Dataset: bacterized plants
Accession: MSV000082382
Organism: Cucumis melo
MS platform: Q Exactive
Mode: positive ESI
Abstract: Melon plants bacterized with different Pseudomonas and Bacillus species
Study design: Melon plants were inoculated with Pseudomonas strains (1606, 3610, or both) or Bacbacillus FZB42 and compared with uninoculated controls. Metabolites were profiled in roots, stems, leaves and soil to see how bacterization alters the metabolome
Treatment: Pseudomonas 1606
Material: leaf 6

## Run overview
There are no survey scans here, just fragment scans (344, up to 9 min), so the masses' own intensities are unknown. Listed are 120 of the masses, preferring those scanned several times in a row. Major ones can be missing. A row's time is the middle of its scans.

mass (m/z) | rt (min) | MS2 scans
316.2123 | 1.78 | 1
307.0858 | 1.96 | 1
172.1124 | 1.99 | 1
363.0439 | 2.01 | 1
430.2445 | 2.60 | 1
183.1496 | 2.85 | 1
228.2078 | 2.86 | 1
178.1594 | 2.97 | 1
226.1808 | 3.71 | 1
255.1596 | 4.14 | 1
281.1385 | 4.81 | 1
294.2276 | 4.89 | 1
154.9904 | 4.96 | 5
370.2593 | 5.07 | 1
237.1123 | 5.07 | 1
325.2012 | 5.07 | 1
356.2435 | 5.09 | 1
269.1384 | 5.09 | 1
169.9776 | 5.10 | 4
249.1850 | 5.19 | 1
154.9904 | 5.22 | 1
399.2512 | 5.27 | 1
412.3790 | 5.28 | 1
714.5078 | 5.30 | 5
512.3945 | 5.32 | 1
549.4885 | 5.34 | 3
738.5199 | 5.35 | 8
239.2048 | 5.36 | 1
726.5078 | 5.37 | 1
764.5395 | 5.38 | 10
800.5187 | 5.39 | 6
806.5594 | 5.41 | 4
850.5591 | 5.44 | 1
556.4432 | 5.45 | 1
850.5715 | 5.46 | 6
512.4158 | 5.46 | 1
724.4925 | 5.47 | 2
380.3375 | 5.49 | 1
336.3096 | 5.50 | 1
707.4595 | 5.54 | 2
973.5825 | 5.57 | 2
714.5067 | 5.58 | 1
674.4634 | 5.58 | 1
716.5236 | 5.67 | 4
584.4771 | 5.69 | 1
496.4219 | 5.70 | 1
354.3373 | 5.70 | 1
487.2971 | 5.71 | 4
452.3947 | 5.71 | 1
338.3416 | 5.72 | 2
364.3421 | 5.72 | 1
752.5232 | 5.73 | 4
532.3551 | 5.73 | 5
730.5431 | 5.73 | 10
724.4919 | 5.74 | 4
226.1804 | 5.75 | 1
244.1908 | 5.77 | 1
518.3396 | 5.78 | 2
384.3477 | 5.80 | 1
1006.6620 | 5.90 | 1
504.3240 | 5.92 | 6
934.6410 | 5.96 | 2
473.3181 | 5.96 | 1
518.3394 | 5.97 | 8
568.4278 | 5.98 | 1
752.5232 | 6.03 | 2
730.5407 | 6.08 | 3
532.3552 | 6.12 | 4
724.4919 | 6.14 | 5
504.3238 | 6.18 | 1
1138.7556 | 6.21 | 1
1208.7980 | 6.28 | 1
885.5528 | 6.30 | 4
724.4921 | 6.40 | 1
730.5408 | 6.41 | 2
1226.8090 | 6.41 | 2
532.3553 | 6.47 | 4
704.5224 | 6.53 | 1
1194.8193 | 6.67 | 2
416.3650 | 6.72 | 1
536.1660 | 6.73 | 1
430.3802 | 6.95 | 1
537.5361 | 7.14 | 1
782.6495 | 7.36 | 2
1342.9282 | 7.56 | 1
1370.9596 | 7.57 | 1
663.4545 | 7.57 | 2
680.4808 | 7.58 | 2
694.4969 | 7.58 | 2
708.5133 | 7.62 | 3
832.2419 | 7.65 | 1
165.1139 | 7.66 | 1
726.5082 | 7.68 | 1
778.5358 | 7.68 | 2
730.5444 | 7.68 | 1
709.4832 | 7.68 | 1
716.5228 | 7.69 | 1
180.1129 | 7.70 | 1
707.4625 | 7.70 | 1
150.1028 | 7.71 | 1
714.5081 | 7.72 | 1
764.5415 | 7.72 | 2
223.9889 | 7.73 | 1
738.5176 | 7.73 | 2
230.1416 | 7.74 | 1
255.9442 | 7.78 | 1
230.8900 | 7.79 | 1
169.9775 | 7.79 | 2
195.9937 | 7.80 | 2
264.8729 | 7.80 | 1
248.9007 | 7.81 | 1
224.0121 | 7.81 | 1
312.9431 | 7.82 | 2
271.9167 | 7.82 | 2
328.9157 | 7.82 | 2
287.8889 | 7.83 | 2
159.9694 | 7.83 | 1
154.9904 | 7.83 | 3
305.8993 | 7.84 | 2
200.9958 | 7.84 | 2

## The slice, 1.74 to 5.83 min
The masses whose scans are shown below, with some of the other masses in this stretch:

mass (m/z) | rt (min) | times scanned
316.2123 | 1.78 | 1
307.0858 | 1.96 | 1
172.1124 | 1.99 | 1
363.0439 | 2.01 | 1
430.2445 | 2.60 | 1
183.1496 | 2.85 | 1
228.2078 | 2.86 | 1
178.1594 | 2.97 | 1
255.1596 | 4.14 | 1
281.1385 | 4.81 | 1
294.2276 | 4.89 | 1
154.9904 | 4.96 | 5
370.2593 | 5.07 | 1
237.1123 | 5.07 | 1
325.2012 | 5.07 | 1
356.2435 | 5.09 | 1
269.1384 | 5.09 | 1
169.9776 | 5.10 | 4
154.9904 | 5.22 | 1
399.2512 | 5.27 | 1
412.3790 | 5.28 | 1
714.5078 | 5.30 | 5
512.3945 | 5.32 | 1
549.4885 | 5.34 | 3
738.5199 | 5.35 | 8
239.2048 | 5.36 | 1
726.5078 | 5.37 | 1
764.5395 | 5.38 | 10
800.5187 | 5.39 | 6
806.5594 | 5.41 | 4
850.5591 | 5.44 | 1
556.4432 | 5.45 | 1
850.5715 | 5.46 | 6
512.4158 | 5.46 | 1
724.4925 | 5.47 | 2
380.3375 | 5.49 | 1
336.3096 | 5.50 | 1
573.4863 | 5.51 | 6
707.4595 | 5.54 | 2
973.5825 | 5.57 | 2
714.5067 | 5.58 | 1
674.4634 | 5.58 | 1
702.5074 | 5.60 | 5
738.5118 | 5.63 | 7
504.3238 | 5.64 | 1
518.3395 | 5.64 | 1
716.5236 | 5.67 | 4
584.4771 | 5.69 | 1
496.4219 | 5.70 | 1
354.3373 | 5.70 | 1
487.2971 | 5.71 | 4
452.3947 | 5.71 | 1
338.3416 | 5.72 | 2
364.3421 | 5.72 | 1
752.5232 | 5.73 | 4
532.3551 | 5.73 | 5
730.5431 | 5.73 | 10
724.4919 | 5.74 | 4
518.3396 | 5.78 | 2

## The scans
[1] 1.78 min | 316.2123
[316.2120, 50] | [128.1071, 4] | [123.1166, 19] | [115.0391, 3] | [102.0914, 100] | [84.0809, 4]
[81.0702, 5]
Ion C16H30NO5+, likely [M+H]+ of C16H29NO5; structure open.
Assigned peaks:
- 316.2120: C16H30NO5+ precursor
- 123.1166: C9H15+
- 102.0914: C5H12NO+
- 81.0702: C6H9+
Structure candidates for C16H29NO5 [M+H]+, most likely first:
- COC(=O)CCC(=O)OCCN1C(C)(C)CC(O)CC1(C)C 0.11
- CC1(C)CC(OC(=O)CCCC(=O)O)CC(C)(C)N1CCO (in silico) 0.03
- COC(=O)CCC(=O)OC1CC(C)(C)N(CCO)C(C)(C)C1 (in silico) 0.03
- something else 0.83

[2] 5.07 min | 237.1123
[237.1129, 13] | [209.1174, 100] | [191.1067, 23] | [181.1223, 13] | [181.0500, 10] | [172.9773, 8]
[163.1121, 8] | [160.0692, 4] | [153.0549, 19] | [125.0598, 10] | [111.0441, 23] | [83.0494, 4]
Ion formula C13H17O4+; adduct and structure open.
Assigned peaks:
- 237.1129: C13H17O4+ precursor
- 209.1174: C12H17O3+ (CO lost)
- 191.1067: C12H15O2+ (CH2O2 lost)
- 181.1223: C11H17O2+ (C2O2 lost)
- 181.0500: C9H9O4+ (C4H8 lost)
- 163.1121: C11H15O+ (C2H2O3 lost)
- 153.0549: C8H9O3+ (C5H8O lost)
- 125.0598: C7H9O2+
- 111.0441: C6H7O2+

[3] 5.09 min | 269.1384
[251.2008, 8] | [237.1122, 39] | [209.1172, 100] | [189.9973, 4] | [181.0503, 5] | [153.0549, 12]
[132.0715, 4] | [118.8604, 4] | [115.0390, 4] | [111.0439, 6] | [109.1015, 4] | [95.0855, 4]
Ion C14H21O5+, likely [M+H]+ of C14H20O5; structure open.
Assigned peaks:
- 237.1122: C13H17O4+ (CH4O lost)
- 209.1172: C12H17O3+ (C2H4O2 lost)
- 181.0503: C9H9O4+ (C5H12O lost)
- 153.0549: C8H9O3+
- 115.0390: C5H7O3+
- 111.0439: C6H7O2+
Structure candidates for C14H20O5 [M+H]+, most likely first:
- methyl 5-(4,4-dimethyl-2,6-dioxocyclohexyl)-5-oxopentanoate, COC(=O)CCCC(=O)C1C(=O)CC(C)(C)CC1=O 0.17
- COC(=O)CC1CCOC(=O)C12CC(C)(C)CC2=O 0.12
- COC(=O)CCC(O)=C1C(=O)CC(C)(C)C(C)C1=O (in silico) 0.04
- something else 0.67

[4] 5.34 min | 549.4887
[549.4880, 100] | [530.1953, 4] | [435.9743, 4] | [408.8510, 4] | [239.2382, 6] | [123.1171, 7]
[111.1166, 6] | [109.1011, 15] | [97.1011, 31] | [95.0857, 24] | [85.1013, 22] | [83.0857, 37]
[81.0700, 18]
Ion formula C35H65O4+; adduct and structure open.
Assigned peaks:
- 549.4880: C35H65O4+ precursor
- 239.2382: C16H31O+
- 123.1171: C9H15+
- 111.1166: C8H15+
- 109.1011: C8H13+
- 97.1011: C7H13+
- 95.0857: C7H11+
- 85.1013: C6H13+
- 83.0857: C6H11+
- 81.0700: C6H9+

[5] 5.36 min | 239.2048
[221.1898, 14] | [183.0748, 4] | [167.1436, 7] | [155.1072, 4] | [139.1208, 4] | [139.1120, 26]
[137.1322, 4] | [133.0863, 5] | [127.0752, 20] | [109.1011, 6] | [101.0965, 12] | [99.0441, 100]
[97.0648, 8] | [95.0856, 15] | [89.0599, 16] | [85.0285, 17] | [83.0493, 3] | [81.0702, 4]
No confident formula. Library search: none.

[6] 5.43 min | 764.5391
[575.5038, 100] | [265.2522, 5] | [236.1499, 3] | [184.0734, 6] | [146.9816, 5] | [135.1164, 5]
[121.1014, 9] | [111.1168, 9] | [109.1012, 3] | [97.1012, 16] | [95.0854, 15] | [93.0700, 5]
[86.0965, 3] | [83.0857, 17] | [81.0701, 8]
Low-mass fragments fit 121.1014 C9H13+, 111.1168 C8H15+, 97.1012 C7H13+, 95.0854 C7H11+, 93.0700 C7H9+, 83.0857 C6H11+, 81.0701 C6H9+. No confident formula. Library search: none.

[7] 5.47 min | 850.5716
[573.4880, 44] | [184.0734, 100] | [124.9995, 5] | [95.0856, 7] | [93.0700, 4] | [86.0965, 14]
Low-mass fragments fit 95.0856 C7H11+, 86.0965 C5H12N+. No confident formula. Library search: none.

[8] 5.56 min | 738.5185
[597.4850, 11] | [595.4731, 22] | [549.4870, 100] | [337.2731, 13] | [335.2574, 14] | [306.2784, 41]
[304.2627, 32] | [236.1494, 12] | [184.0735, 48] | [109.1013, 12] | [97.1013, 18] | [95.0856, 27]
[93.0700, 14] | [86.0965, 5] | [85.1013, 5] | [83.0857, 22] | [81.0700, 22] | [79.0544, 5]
Low-mass fragments fit 109.1013 C8H13+, 97.1013 C7H13+, 95.0856 C7H11+, 93.0700 C7H9+, 86.0965 C5H12N+, 83.0857 C6H11+, 81.0700 C6H9+, 79.0544 C6H7+. No confident formula. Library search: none.

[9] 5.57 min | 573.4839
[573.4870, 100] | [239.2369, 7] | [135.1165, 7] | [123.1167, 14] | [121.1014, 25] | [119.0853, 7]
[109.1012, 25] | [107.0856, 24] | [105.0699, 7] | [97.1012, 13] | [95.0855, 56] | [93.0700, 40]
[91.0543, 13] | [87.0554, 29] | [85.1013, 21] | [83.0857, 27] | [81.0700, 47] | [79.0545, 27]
Candidate ion formulas, none certain: C32H65N2O6+ 0.58. If C32H65N2O6+: fragment formulas: 239.2369 C16H31O+, 135.1165 C10H15+, 123.1167 C9H15+, 121.1014 C9H13+, 119.0853 C9H11+, 109.1012 C8H13+, 107.0856 C8H11+, 105.0699 C8H9+, 97.1012 C7H13+, 95.0855 C7H11+, 93.0700 C7H9+, 91.0543 C7H7+, 87.0554 C3H7N2O+, 85.1013 C6H13+, 83.0857 C6H11+, 81.0700 C6H9+, 79.0545 C6H7+. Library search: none.

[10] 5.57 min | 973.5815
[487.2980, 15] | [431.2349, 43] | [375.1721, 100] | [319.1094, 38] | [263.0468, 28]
Ion formula probably C58H87O8P2+.
Assigned peaks:
- 431.2349: C25H36O4P+
- 375.1721: C21H28O4P+
- 319.1094: C17H20O4P+
- 263.0468: C13H12O4P+

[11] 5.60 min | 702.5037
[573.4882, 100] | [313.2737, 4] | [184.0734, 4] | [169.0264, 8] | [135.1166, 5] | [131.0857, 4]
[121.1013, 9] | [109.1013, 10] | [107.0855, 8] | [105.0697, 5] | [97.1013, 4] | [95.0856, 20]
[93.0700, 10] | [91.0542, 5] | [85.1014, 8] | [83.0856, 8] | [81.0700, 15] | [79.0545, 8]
[M+NH4]+ of C38H69O8P; a weak lead is CCC=CCC=CCC=CCCCCCCCC(=O)OC(COC(=O)CCCCCCCCCCCCCCC)COP(=O)(O)OC or something close to it. Class: Glycerophospholipids.
Assigned peaks:
- 573.4882: C37H65O4+
- 169.0264: C4H10O5P+
- 135.1166: C10H15+
- 131.0857: C10H11+
- 121.1013: C9H13+
- 109.1013: C8H13+
- 107.0855: C8H11+
- 105.0697: C8H9+
- 95.0856: C7H11+
- 93.0700: C7H9+
- 91.0542: C7H7+
- 85.1014: C6H13+
- 83.0856: C6H11+
- 81.0700: C6H9+
- 79.0545: C6H7+

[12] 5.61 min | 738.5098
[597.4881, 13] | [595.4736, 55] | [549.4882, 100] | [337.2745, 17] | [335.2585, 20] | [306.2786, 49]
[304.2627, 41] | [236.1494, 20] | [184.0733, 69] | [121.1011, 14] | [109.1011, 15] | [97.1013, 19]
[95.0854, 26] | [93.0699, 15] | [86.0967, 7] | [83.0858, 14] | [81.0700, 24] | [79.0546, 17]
Ion formula probably C41H73NO8P+. Class: Glycerophospholipids.
Assigned peaks:
- 597.4881: C39H65O4+
- 595.4736: C39H63O4+
- 549.4882: C35H65O4+
- 337.2745: C21H37O3+
- 335.2585: C21H35O3+
- 306.2786: C20H36NO+
- 304.2627: C20H34NO+
- 236.1494: C10H22NO5+
- 184.0733: C5H15NO4P+
- 121.1011: C9H13+
- 109.1011: C8H13+
- 97.1013: C7H13+
- 95.0854: C7H11+
- 93.0699: C7H9+
- 86.0967: C5H12N+
- 83.0858: C6H11+
- 81.0700: C6H9+
- 79.0546: C6H7+

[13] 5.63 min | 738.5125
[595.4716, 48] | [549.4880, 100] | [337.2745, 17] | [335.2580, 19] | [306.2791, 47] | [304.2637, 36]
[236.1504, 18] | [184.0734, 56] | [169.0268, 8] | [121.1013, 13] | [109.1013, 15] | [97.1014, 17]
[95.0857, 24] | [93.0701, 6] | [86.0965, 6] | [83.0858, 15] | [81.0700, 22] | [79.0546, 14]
Low-mass fragments fit 121.1013 C9H13+, 109.1013 C8H13+, 97.1014 C7H13+, 95.0857 C7H11+, 93.0701 C7H9+, 86.0965 C5H12N+, 83.0858 C6H11+, 81.0700 C6H9+, 79.0546 C6H7+. No confident formula. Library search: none.

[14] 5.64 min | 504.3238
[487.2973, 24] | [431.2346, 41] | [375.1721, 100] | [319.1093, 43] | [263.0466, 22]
[M+NH4]+ of C29H43O4P; best candidate, uncertain: CC(C)(C)c1cc2c(c(C(C)(C)C)c1)OP(=O)(O)Oc1c(cc(C(C)(C)C)cc1C(C)(C)C)C2.
Assigned peaks:
- 487.2973: C29H44O4P+ (NH3 lost)
- 431.2346: C25H36O4P+ (C4H11N lost)
- 375.1721: C21H28O4P+
- 319.1093: C17H20O4P+
- 263.0466: C13H12O4P+
Structure candidates for C29H43O4P [M+NH4]+, most likely first:
- CC(C)(C)c1cc2c(c(C(C)(C)C)c1)OP(=O)(O)Oc1c(cc(C(C)(C)C)cc1C(C)(C)C)C2 0.63
- something else 0.37

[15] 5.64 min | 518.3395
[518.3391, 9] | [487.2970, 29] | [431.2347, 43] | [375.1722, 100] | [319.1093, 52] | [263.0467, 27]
Losses from the precursor: CH5N to 487.2970. Candidate ion formulas, none certain: C30H49NO4P+ 0.37. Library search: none.

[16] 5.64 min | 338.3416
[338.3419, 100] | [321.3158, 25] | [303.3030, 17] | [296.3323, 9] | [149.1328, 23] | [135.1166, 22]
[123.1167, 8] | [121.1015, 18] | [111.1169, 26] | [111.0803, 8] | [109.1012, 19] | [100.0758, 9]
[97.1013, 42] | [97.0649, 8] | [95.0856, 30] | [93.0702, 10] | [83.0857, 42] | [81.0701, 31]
Ion C22H44NO+, likely [M+H]+ of C22H43NO; structure open. Class: Fatty Acyls.
Assigned peaks:
- 338.3419: C22H44NO+ precursor
- 321.3158: C22H41O+ (NH3 lost)
- 296.3323: C20H42N+ (C2H2O lost)
- 149.1328: C11H17+
- 135.1166: C10H15+
- 123.1167: C9H15+
- 121.1015: C9H13+
- 111.1169: C8H15+
- 111.0803: C7H11O+
- 109.1012: C8H13+
- 100.0758: C5H10NO+
- 97.1013: C7H13+
- 97.0649: C6H9O+
- 95.0856: C7H11+
- 93.0702: C7H9+
- 83.0857: C6H11+
- 81.0701: C6H9+

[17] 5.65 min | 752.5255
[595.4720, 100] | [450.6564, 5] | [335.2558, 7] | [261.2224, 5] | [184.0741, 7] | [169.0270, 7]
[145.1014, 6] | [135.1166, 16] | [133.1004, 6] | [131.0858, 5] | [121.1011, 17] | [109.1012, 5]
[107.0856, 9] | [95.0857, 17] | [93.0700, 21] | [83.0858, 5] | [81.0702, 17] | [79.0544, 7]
[M+NH4]+ of C42H71O8P; a weak lead is CCC=CCC=CCC=CCC=CCCCCC(=O)OC(COC(=O)CCCCCCCC=CCC=CCCCCCC)COP(=O)(O)OCC or something close to it.
Assigned peaks:
- 261.2224: C18H29O+
- 184.0741: C5H15NO4P+
- 169.0270: C4H10O5P+
- 145.1014: C11H13+
- 135.1166: C10H15+
- 133.1004: C10H13+
- 131.0858: C10H11+
- 121.1011: C9H13+
- 109.1012: C8H13+
- 107.0856: C8H11+
- 95.0857: C7H11+
- 93.0700: C7H9+
- 83.0858: C6H11+
- 81.0702: C6H9+
- 79.0544: C6H7+

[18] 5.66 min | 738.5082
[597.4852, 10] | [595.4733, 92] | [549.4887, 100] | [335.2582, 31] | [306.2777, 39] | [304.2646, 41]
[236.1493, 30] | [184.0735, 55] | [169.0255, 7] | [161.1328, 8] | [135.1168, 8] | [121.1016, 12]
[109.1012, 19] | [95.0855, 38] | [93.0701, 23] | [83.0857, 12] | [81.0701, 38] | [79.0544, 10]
Ion formula probably C41H73NO8P+. Class: Glycerophospholipids.
Assigned peaks:
- 595.4733: C39H63O4+
- 549.4887: C35H65O4+
- 335.2582: C21H35O3+
- 304.2646: C20H34NO+
- 236.1493: C10H22NO5+
- 184.0735: C5H15NO4P+
- 169.0255: C4H10O5P+
- 161.1328: C12H17+
- 135.1168: C10H15+
- 121.1016: C9H13+
- 109.1012: C8H13+
- 95.0855: C7H11+
- 93.0701: C7H9+
- 83.0857: C6H11+
- 81.0701: C6H9+
- 79.0544: C6H7+

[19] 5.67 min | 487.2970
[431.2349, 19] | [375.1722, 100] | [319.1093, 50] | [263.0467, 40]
Appears at about the same time as scan 14, and the two masses fit one molecule, C29H43O4P, as [M+NH4]+ there and [M+H]+ here. [M+H]+ of C29H43O4P; best candidate, uncertain: CC(C)(C)c1cc2c(c(C(C)(C)C)c1)OP(=O)(O)Oc1c(cc(C(C)(C)C)cc1C(C)(C)C)C2. Class: Organic phosphoric acids and derivatives.
Assigned peaks:
- 431.2349: C25H36O4P+ (C4H8 lost)
- 375.1722: C21H28O4P+
- 319.1093: C17H20O4P+
- 263.0467: C13H12O4P+
Structure candidates for C29H43O4P [M+H]+, most likely first:
- CC(C)(C)c1cc2c(c(C(C)(C)C)c1)OP(=O)(O)Oc1c(cc(C(C)(C)C)cc1C(C)(C)C)C2 0.54
- CC(C)(C)c1ccc2c(C(C)(C)C)c1Cc1c(C(C)(C)C)ccc(c1C(C)(C)C)OP(=O)(O)O2 0.04
- COP1(=O)Oc2c(cc(C(C)(C)C)cc2C(C)(C)C)-c2cc(C(C)(C)C)cc(C(C)(C)C)c2O1 0.04
- CC(C)(C)c1cc2c(c(C(C)(C)C)c1)Cc1c(cc(C(C)(C)C)cc1C(C)(C)C)OP(=O)(O)O2 0.04
- something else 0.34

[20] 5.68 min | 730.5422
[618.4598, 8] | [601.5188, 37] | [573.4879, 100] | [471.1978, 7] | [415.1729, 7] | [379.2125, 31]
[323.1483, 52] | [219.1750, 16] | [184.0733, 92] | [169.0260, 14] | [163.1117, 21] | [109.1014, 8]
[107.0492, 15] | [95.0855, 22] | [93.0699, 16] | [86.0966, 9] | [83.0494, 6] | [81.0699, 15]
Fragments are those of a phosphatidylcholine. Mass fits PC 32:2, C40H76NO8P, as [M+H]+.
Assigned peaks:
- 601.5188: C39H69O4+
- 573.4879: C37H65O4+
- 219.1750: C15H23O+
- 184.0733: C5H15NO4P+
- 169.0260: C4H10O5P+
- 163.1117: C11H15O+
- 109.1014: C8H13+
- 107.0492: C7H7O+
- 95.0855: C7H11+
- 93.0699: C7H9+
- 86.0966: C5H12N+
- 83.0494: C5H7O+
- 81.0699: C6H9+

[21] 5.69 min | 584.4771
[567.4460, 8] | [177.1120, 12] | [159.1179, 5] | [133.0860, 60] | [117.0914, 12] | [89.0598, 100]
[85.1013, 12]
[M+NH4]+ of C30H62O9; a weak lead is CCCCCCCCCCCCCCOCCOCCOCCOCCOCCOCCOCCOCCO or something close to it. Class: Organooxygen compounds.
Assigned peaks:
- 567.4460: C30H63O9+ (NH3 lost)
- 177.1120: C8H17O4+
- 159.1179: C12H15+
- 133.0860: C6H13O3+
- 117.0914: C6H13O2+
- 89.0598: C4H9O2+
- 85.1013: C6H13+

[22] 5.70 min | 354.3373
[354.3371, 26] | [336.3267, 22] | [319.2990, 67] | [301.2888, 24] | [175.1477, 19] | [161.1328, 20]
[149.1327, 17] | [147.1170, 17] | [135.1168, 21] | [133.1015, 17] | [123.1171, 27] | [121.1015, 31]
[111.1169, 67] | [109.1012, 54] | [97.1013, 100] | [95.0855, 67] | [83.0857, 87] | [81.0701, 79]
Ion formula C22H44NO2+; adduct and structure open.
Assigned peaks:
- 354.3371: C22H44NO2+ precursor
- 336.3267: C22H42NO+ (H2O lost)
- 319.2990: C22H39O+ (H2O + NH3 lost)
- 301.2888: C22H37+ (2 H2O + NH3 lost)
- 175.1477: C13H19+
- 161.1328: C12H17+
- 149.1327: C11H17+
- 147.1170: C11H15+
- 135.1168: C10H15+
- 133.1015: C10H13+
- 123.1171: C9H15+
- 121.1015: C9H13+
- 111.1169: C8H15+
- 109.1012: C8H13+
- 97.1013: C7H13+
- 95.0855: C7H11+
- 83.0857: C6H11+
- 81.0701: C6H9+

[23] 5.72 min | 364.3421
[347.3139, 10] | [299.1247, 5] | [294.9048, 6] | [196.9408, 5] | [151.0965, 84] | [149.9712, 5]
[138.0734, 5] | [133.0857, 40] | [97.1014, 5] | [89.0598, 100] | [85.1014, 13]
[M+NH4]+ of C20H42O4; a weak lead is 2-[2-(2-tetradecoxyethoxy)ethoxy]ethanol, CCCCCCCCCCCCCCOCCOCCOCCO or something close to it. Class: Organooxygen compounds.
Assigned peaks:
- 151.0965: C6H15O4+
- 97.1014: C7H13+
- 85.1014: C6H13+

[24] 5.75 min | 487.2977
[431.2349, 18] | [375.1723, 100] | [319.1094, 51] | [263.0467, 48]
Comes out with scan 14, and the two masses fit one molecule, C29H43O4P, as [M+NH4]+ there and [M+H]+ here. [M+H]+ of C29H43O4P; best candidate, uncertain: CC(C)(C)c1cc2c(c(C(C)(C)C)c1)OP(=O)(O)Oc1c(cc(C(C)(C)C)cc1C(C)(C)C)C2.
Assigned peaks:
- 431.2349: C25H36O4P+ (C4H8 lost)
- 375.1723: C21H28O4P+
- 319.1094: C17H20O4P+
- 263.0467: C13H12O4P+
Structure candidates for C29H43O4P [M+H]+, most likely first:
- CC(C)(C)c1cc2c(c(C(C)(C)C)c1)OP(=O)(O)Oc1c(cc(C(C)(C)C)cc1C(C)(C)C)C2 0.54
- CC(C)(C)c1ccc2c(C(C)(C)C)c1Cc1c(C(C)(C)C)ccc(c1C(C)(C)C)OP(=O)(O)O2 0.04
- COP1(=O)Oc2c(cc(C(C)(C)C)cc2C(C)(C)C)-c2cc(C(C)(C)C)cc(C(C)(C)C)c2O1 0.04
- CC(C)(C)c1cc2c(c(C(C)(C)C)c1)Cc1c(cc(C(C)(C)C)cc1C(C)(C)C)OP(=O)(O)O2 0.04
- something else 0.34

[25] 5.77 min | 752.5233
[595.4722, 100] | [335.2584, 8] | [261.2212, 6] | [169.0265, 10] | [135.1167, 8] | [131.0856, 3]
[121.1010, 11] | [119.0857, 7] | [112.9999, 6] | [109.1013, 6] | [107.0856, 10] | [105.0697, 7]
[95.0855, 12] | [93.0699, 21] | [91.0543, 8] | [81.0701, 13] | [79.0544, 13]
Appears at about the same time as scan 20, and the two masses fit one molecule, C40H76NO8P, as [M+H]+ there and [M+Na]+ here. From this scan alone: [M+NH4]+ of C42H71O8P; a weak lead is CCC=CCC=CCC=CCC=CCCCCC(=O)OC(COC(=O)CCCCCCCC=CCC=CCCCCCC)COP(=O)(O)OCC or something close to it.
Assigned peaks:
- 335.2584: C21H35O3+
- 261.2212: C18H29O+
- 169.0265: C4H10O5P+
- 135.1167: C10H15+
- 121.1010: C9H13+
- 119.0857: C9H11+
- 112.9999: CH6O4P+
- 109.1013: C8H13+
- 107.0856: C8H11+
- 105.0697: C8H9+
- 95.0855: C7H11+
- 93.0699: C7H9+
- 91.0543: C7H7+
- 81.0701: C6H9+
- 79.0544: C6H7+

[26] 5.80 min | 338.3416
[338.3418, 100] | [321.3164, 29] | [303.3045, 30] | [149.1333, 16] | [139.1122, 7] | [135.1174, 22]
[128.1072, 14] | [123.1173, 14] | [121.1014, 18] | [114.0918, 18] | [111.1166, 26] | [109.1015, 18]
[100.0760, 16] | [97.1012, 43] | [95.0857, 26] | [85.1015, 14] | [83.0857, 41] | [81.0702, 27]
Ion formula C22H44NO+; adduct and structure open. Class: Fatty Acyls.
Assigned peaks:
- 338.3418: C22H44NO+ precursor
- 321.3164: C22H41O+ (NH3 lost)
- 303.3045: C22H39+ (H2O + NH3 lost)
- 149.1333: C11H17+
- 139.1122: C9H15O+
- 135.1174: C10H15+
- 128.1072: C7H14NO+
- 123.1173: C9H15+
- 121.1014: C9H13+
- 114.0918: C6H12NO+
- 111.1166: C8H15+
- 109.1015: C8H13+
- 100.0760: C5H10NO+
- 97.1012: C7H13+
- 95.0857: C7H11+
- 85.1015: C6H13+
- 83.0857: C6H11+
- 81.0702: C6H9+

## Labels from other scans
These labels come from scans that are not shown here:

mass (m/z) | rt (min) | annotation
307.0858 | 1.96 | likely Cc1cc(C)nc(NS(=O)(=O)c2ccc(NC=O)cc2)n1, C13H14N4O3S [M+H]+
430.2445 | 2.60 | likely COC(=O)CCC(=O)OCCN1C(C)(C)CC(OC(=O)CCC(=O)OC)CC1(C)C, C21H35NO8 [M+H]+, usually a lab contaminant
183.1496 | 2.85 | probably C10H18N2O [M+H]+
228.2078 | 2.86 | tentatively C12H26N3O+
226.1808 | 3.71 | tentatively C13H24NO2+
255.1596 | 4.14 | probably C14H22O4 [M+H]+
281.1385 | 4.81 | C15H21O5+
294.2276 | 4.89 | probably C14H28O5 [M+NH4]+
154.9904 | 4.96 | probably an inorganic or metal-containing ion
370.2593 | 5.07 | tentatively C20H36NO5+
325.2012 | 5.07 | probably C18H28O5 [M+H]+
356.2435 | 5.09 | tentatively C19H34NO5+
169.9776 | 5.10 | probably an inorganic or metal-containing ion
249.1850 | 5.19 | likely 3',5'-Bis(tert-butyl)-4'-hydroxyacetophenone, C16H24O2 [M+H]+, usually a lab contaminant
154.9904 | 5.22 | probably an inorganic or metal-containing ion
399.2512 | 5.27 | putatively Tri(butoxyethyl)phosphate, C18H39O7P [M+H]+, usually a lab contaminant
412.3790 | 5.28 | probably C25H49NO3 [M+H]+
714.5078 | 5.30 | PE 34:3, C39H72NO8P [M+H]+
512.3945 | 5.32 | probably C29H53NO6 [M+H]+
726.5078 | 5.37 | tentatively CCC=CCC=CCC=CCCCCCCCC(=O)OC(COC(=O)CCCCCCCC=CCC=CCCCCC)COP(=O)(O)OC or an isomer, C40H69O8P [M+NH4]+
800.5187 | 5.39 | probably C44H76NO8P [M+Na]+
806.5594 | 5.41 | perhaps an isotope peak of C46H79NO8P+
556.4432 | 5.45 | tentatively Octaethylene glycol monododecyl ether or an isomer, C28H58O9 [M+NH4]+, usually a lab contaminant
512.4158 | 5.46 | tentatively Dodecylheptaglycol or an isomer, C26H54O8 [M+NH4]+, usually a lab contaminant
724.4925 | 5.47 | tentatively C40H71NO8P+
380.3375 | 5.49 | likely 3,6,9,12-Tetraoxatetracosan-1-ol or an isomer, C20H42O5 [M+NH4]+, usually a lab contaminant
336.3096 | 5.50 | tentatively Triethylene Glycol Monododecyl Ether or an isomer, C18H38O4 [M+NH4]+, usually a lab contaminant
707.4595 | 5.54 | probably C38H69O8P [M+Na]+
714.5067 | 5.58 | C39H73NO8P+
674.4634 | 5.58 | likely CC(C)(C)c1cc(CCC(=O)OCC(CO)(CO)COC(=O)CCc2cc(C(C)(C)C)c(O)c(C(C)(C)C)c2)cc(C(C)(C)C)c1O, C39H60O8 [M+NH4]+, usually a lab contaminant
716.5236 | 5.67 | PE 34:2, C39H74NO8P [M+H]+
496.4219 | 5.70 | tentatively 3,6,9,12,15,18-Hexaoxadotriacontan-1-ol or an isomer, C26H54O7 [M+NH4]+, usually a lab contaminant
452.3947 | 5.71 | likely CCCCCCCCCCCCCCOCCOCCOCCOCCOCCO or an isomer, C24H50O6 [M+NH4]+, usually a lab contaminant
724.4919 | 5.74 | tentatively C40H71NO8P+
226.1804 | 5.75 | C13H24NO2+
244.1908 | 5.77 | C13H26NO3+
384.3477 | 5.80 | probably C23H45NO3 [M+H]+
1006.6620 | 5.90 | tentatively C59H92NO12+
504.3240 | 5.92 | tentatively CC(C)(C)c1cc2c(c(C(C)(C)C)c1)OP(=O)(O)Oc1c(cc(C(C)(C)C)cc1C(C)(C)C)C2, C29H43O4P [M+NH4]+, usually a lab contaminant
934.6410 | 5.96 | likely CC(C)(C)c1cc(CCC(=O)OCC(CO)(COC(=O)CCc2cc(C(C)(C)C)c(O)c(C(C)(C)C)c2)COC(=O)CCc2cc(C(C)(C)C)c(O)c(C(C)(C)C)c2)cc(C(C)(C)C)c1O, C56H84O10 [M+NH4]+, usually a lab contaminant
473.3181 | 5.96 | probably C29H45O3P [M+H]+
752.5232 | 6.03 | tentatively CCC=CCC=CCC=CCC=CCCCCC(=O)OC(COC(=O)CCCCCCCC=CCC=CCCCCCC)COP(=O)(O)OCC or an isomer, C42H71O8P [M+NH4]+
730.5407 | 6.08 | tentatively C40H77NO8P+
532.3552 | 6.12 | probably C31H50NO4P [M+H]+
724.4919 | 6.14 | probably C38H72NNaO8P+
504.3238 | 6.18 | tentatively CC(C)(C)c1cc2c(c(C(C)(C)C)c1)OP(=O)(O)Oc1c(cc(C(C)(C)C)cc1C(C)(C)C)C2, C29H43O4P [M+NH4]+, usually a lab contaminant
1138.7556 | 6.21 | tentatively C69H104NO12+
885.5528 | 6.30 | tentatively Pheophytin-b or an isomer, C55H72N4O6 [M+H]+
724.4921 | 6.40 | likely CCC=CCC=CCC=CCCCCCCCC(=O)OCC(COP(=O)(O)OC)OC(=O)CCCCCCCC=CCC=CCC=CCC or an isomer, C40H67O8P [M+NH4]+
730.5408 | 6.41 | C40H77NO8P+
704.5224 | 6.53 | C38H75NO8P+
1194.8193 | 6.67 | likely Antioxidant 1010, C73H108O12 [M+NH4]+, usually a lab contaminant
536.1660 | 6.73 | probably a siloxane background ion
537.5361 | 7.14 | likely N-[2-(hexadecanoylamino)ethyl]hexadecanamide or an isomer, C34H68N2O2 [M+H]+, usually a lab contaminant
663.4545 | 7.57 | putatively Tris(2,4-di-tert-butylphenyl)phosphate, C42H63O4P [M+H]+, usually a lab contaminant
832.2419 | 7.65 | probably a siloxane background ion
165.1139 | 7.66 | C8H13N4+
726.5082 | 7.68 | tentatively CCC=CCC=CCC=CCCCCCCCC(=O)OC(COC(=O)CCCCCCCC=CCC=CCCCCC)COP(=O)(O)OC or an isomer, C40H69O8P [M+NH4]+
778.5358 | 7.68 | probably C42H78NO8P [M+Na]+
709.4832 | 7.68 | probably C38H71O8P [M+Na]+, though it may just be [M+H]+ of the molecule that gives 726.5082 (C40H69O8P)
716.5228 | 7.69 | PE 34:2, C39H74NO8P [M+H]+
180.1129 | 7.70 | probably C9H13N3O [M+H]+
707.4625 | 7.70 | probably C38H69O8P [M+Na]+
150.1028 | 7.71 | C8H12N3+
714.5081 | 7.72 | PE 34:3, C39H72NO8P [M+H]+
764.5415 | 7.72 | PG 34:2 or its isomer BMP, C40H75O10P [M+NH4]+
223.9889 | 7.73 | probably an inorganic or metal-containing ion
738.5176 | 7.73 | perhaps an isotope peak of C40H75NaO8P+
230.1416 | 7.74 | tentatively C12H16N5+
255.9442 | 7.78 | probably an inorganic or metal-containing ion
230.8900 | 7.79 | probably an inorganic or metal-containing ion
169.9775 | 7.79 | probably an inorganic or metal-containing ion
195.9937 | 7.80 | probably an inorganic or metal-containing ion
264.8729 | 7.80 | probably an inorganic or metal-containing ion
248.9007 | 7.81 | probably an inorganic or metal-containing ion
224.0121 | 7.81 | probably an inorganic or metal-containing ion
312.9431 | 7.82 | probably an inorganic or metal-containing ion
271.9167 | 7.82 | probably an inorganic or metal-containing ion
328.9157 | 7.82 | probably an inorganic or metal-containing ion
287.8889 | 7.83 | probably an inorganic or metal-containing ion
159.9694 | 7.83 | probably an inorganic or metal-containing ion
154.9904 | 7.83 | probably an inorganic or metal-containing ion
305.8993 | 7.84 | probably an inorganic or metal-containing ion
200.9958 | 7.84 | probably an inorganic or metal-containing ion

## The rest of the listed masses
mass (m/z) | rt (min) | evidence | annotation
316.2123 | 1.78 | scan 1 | probably C16H29NO5 [M+H]+
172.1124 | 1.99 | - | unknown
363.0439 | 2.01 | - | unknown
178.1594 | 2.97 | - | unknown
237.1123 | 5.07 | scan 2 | C13H17O4+
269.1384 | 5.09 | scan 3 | probably C14H20O5 [M+H]+
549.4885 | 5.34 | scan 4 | C35H65O4+
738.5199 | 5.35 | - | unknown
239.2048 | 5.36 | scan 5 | unknown
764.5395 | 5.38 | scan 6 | unknown
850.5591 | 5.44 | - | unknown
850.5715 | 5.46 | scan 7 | unknown
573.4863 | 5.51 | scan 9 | unknown
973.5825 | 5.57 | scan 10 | tentatively C58H87O8P2+
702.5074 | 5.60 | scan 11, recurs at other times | tentatively CCC=CCC=CCC=CCCCCCCCC(=O)OC(COC(=O)CCCCCCCCCCCCCCC)COP(=O)(O)OC or an isomer, C38H69O8P [M+NH4]+ (perhaps background, or a peak's tail)
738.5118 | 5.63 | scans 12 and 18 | tentatively C41H73NO8P+
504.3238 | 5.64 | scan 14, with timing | probably [M+NH4]+ of the molecule that gives 487.2971 (C29H43O4P), usually a lab contaminant
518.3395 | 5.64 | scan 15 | unknown
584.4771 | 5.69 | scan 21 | tentatively CCCCCCCCCCCCCCOCCOCCOCCOCCOCCOCCOCCOCCO or an isomer, C30H62O9 [M+NH4]+, usually a lab contaminant
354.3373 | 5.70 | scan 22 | C22H44NO2+
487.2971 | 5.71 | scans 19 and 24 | tentatively CC(C)(C)c1cc2c(c(C(C)(C)C)c1)OP(=O)(O)Oc1c(cc(C(C)(C)C)cc1C(C)(C)C)C2, C29H43O4P [M+H]+, usually a lab contaminant
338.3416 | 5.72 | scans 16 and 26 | probably C22H43NO [M+H]+
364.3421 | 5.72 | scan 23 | tentatively 2-[2-(2-tetradecoxyethoxy)ethoxy]ethanol or an isomer, C20H42O4 [M+NH4]+, usually a lab contaminant
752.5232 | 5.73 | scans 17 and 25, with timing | tentatively CCC=CCC=CCC=CCC=CCCCCC(=O)OC(COC(=O)CCCCCCCC=CCC=CCCCCCC)COP(=O)(O)OCC or an isomer, C42H71O8P [M+NH4]+, though it may just be [M+Na]+ of the molecule that gives 730.5431 (PC 32:2)
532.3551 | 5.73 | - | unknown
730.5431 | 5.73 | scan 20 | PC 32:2, C40H76NO8P [M+H]+
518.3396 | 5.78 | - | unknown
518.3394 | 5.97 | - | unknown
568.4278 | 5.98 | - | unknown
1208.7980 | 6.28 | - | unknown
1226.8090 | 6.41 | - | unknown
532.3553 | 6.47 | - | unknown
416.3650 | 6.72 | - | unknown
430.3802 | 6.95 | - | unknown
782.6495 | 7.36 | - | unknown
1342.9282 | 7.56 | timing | probably [2M+NH4]+ of the molecule that gives 663.4545 (putatively Tris(2,4-di-tert-butylphenyl)phosphate), usually a lab contaminant
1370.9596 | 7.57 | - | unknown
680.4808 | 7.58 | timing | probably [M+NH4]+ of the molecule that gives 663.4545 (putatively Tris(2,4-di-tert-butylphenyl)phosphate), usually a lab contaminant
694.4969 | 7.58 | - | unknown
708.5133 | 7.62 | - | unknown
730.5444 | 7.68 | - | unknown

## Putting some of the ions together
- At 5.71 min, 2 masses probably come from one molecule, tentatively CC(C)(C)c1cc2c(c(C(C)(C)C)c1)OP(=O)(O)Oc1c(cc(C(C)(C)C)cc1C(C)(C)C)C2 (C29H43O4P), usually a lab contaminant: 487.2971 [M+H]+ and 504.3238 [M+NH4]+.
- At 7.57 min, 3 masses probably come from one molecule, putatively Tris(2,4-di-tert-butylphenyl)phosphate (C42H63O4P), usually a lab contaminant: 663.4545 [M+H]+, 680.4808 [M+NH4]+ and 1342.9282 [2M+NH4]+.